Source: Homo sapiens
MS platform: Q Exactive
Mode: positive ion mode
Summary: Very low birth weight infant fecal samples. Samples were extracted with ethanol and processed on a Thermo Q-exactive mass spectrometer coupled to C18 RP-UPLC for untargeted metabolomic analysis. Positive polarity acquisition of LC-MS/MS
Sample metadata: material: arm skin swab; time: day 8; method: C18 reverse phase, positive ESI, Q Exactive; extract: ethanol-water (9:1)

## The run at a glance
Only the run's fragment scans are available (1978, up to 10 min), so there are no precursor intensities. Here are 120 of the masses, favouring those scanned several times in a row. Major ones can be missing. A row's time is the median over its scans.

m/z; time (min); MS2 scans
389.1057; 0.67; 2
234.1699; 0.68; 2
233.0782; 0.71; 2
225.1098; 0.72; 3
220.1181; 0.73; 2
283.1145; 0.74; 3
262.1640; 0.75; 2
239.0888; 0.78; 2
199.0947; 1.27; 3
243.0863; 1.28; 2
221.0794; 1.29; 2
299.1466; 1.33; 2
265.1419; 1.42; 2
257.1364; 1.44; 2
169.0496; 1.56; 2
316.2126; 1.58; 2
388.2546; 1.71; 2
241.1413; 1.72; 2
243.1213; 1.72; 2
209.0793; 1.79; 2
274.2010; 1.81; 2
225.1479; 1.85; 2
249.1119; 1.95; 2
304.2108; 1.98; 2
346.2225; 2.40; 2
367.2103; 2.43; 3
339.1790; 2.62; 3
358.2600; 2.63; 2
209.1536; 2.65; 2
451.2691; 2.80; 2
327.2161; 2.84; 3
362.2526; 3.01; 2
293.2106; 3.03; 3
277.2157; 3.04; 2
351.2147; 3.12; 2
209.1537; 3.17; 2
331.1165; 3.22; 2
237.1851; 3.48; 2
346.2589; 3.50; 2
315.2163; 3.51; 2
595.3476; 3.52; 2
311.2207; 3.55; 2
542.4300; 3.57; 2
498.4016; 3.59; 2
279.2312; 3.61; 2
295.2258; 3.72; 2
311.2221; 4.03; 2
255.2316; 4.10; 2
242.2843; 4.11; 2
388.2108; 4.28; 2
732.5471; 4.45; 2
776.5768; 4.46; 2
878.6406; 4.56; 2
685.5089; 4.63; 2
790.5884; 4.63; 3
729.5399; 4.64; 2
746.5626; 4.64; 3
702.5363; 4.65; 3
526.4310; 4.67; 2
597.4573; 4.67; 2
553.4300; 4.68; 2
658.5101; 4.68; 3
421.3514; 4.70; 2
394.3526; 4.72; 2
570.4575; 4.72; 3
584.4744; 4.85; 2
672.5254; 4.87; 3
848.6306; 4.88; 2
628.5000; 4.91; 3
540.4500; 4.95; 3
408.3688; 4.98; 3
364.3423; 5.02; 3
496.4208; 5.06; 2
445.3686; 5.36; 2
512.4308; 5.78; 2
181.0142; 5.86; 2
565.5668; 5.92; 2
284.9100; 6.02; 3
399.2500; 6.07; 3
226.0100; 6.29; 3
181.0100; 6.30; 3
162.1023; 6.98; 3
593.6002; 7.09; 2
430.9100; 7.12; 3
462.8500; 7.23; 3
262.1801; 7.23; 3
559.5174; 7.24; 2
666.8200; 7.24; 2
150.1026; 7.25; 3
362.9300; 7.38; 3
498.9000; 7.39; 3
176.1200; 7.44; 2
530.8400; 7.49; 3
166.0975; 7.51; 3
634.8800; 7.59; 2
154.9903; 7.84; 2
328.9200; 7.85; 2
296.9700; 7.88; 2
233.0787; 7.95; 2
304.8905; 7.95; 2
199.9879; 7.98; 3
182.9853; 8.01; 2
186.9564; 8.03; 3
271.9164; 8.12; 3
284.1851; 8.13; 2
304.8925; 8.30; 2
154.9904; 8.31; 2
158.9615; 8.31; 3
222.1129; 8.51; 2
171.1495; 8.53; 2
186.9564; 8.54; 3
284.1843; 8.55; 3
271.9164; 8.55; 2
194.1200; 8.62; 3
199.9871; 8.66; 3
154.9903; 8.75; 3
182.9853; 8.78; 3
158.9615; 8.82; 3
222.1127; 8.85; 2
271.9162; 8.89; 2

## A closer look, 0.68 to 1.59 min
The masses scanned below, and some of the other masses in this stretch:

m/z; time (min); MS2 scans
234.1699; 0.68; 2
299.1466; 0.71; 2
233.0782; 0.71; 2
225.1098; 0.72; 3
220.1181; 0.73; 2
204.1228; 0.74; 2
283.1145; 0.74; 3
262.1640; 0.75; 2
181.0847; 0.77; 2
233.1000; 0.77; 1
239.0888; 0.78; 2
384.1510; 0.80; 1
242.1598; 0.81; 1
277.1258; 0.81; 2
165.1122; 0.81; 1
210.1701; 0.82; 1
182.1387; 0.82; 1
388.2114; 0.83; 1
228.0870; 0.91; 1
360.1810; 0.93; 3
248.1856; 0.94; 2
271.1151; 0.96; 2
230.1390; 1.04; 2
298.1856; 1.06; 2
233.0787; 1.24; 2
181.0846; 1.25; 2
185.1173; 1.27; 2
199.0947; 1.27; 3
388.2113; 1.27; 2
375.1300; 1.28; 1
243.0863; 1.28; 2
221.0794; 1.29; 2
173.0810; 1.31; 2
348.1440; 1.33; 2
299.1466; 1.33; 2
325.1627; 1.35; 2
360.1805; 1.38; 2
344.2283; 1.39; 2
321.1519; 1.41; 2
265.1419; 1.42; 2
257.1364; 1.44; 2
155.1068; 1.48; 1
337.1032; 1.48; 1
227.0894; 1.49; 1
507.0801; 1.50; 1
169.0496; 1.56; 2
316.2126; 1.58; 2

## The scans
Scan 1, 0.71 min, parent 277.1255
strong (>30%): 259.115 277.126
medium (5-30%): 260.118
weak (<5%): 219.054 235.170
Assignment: Precursor loses H2O to 259.115. C10H22NaO7+; most likely C10H22O7 as [M+Na]+. No structure assigned. (p = 0.87)

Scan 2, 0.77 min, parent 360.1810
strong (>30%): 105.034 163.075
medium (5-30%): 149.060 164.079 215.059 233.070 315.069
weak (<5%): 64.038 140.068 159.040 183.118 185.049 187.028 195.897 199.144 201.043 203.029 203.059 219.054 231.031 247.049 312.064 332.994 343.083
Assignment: C20H26NO5+; most likely C20H25NO5 as [M+H]+. No structure assigned. (p = 0.78)

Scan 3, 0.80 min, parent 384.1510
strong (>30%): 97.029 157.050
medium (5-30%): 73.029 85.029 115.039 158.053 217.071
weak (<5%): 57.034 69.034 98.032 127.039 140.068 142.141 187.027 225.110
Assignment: C14H26NO11+; most likely C14H22O11 as [M+NH4]+. No structure assigned. (p = 0.99) Class: Organooxygen compounds.

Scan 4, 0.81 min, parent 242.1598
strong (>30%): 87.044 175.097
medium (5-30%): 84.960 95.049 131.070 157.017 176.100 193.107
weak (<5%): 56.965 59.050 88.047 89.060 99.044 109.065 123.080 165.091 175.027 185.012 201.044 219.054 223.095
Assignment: C9H24NO6+; most likely C9H20O6 as [M+NH4]+. No structure assigned. (p = 0.78)

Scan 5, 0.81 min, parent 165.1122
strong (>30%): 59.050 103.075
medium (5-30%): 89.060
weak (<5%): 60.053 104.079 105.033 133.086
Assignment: Likely Triethylene glycol monomethyl ether, COCCOCCOCCO (C7H16O4, [M+H]+). (p = 0.75). Class: Organooxygen compounds.
Chance of each structure for C7H16O4 [M+H]+:
  0.75 Triethylene glycol monomethyl ether, COCCOCCOCCO
  0.25 none of these

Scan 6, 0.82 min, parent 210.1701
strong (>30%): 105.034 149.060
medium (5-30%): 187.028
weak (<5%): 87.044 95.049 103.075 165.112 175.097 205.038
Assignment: Ion formula probably C9H24NO4+. The call may need more than this one scan. Much of the strong signal is not assigned to this ion.

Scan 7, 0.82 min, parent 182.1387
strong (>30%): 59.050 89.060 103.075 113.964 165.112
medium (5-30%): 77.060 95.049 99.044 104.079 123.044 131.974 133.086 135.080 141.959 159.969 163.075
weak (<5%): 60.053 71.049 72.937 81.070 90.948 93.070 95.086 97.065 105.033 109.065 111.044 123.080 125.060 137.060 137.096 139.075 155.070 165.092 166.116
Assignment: Elutes with scan 5, and together they fit one molecule, C7H16O4, as [M+H]+ there and [M+NH4]+ here. Precursor loses NH3 to 165.112. [M+NH4]+ of C7H16O4; best candidate, uncertain: Triethylene glycol monomethyl ether, COCCOCCOCCO. (p = 0.65).
Chance of each structure for C7H16O4 [M+NH4]+:
  0.65 Triethylene glycol monomethyl ether, COCCOCCOCCO
  0.35 none of these

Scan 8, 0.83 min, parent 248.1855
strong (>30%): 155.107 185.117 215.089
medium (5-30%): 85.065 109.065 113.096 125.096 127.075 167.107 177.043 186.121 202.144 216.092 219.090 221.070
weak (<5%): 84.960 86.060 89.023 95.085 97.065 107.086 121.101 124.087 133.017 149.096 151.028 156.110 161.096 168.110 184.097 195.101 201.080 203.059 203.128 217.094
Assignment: C12H26NO4+; most likely C12H22O4 as [M+NH4]+. No structure assigned. (p = 0.76)

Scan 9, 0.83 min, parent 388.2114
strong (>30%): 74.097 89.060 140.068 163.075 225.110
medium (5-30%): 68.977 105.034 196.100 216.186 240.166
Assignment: Ion formula probably C22H30NO5+. (p = 0.73).
Chance of each structure for C22H29NO5 [M+H]+:
  0.11 CCOC(=O)c1cc(C(C)(C)C)oc1CNC(=O)c1c(C)oc2c1CCCC2
  0.89 none of these

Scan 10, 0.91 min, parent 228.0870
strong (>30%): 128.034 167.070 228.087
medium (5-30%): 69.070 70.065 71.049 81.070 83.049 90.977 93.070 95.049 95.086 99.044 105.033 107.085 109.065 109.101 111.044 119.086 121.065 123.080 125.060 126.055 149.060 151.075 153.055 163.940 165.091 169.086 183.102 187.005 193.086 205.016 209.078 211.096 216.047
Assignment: Precursor loses C2H5NO2 to 153.055, C5H7NO3 to 99.044. By mass alone: 128.034 C5H6NO3+, 95.086 C7H11+, 93.070 C7H9+, 81.070 C6H9+, 70.065 C4H8N+.

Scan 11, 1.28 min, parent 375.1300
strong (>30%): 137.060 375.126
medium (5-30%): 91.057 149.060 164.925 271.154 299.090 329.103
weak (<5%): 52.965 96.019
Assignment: By mass alone: 96.019 C3H2N3O+. Candidate ion formulas, none certain: C17H19N4O6+, score 0.35.

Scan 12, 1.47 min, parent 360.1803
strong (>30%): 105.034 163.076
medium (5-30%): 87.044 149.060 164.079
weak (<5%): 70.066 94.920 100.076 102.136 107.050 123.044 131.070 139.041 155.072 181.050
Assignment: [M+NH4]+ of C20H22O5; best candidate, uncertain: Di(propylene glycol) dibenzoate, CC(COCC(C)OC(=O)c1ccccc1)OC(=O)c1ccccc1. (p = 0.61). Class: Benzene and substituted derivatives.
Chance of each structure for C20H22O5 [M+NH4]+:
  0.61 Di(propylene glycol) dibenzoate, CC(COCC(C)OC(=O)c1ccccc1)OC(=O)c1ccccc1
  0.14 2-(2-benzoyloxypropoxy)propyl benzoate, CC(COC(=O)c1ccccc1)OCC(C)OC(=O)c1ccccc1
  0.06 2-(1-benzoyloxypropan-2-yloxy)propyl benzoate, CC(COC(=O)c1ccccc1)OC(C)COC(=O)c1ccccc1
  0.04 3-(3-benzoyloxypropoxy)propyl benzoate, O=C(OCCCOCCCOC(=O)c1ccccc1)c1ccccc1
  0.15 none of these

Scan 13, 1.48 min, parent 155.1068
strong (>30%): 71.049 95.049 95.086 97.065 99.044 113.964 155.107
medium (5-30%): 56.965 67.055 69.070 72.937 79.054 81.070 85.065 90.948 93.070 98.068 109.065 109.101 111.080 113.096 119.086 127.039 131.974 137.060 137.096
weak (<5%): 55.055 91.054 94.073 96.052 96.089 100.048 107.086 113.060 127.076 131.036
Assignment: Precursor loses H2O to 137.096, CH2O2 to 109.101, C4H8 to 99.044, C2H4O2 to 95.086. C9H15O2+; most likely C9H14O2 as [M+H]+. No structure assigned. (p = 0.86)

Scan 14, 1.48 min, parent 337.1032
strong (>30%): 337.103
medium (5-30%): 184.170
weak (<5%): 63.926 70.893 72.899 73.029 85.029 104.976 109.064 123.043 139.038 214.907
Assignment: By mass alone: 85.029 C4H5O2+, 73.029 C3H5O2+.

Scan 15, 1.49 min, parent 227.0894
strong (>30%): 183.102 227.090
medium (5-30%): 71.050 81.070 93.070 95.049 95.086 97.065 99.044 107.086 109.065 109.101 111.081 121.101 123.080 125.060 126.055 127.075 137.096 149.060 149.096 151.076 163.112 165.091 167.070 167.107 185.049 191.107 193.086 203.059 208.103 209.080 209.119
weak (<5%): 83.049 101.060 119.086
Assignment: Precursor loses H2O to 209.080. C9H16NaO5+; most likely C9H16O5 as [M+Na]+. No structure assigned. This ion alone may not settle the call. (p = 0.92)

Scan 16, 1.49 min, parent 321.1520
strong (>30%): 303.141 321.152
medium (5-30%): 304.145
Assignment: Precursor loses H2O to 303.141. Candidate ion formulas, none certain: C18H25O3S+, score 0.85. The first would be C18H24O3S as [M+H]+.

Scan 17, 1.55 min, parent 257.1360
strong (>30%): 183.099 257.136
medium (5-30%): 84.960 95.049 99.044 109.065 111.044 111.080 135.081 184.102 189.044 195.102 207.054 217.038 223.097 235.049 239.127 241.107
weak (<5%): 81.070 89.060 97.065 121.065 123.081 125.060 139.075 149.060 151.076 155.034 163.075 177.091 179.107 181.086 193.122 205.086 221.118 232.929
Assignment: C11H22NaO5+; most likely C11H22O5 as [M+Na]+. No structure assigned. This scan alone may not settle the call. (p = 0.73)

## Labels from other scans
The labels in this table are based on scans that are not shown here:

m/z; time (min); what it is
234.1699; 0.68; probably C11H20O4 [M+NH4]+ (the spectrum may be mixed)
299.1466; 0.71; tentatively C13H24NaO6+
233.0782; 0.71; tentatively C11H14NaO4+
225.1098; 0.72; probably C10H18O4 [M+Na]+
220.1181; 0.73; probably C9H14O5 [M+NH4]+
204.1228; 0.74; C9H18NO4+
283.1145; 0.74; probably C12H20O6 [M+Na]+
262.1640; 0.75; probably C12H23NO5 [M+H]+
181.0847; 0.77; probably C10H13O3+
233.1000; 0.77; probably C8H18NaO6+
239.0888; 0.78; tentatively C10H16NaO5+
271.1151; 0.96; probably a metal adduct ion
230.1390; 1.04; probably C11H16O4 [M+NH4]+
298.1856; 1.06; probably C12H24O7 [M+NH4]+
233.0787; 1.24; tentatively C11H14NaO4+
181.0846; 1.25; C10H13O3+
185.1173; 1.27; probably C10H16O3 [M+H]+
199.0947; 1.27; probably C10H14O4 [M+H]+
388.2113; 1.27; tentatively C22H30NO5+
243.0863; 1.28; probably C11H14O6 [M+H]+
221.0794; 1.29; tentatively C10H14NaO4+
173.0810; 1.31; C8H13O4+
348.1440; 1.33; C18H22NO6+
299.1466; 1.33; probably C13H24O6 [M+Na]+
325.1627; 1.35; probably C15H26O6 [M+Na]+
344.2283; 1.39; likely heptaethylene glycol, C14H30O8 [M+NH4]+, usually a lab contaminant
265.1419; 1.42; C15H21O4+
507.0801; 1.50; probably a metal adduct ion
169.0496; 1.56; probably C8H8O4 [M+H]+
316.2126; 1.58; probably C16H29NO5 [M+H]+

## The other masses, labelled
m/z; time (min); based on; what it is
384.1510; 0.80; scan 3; probably C14H22O11 [M+NH4]+
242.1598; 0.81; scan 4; probably C9H20O6 [M+NH4]+
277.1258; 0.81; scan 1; probably C10H22O7 [M+Na]+
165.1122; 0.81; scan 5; likely Triethylene glycol monomethyl ether, C7H16O4 [M+H]+, usually a lab contaminant
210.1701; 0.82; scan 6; tentatively C9H24NO4+ (the spectrum may be mixed)
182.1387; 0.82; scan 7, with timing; probably [M+NH4]+ of the molecule that gives 165.1122 (likely Triethylene glycol monomethyl ether), usually a lab contaminant
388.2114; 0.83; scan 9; tentatively C22H30NO5+
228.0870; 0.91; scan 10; unknown
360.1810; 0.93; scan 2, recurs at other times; probably C20H25NO5 [M+H]+ (perhaps background, or a peak's tail)
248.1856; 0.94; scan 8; probably C12H22O4 [M+NH4]+
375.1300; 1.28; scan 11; unknown
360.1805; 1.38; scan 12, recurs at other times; tentatively Di(propylene glycol) dibenzoate, C20H22O5 [M+NH4]+, usually a lab contaminant (perhaps background, or a peak's tail)
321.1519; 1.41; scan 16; unknown
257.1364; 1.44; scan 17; probably C11H22O5 [M+Na]+
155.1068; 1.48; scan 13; probably C9H14O2 [M+H]+
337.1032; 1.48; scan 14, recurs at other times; unknown (perhaps background, or a peak's tail)
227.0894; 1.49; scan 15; probably C9H16O5 [M+Na]+

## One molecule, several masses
- At 0.81 min, 2 masses probably come from one molecule, likely Triethylene glycol monomethyl ether (C7H16O4), usually a lab contaminant: 165.1122 [M+H]+ and 182.1387 [M+NH4]+.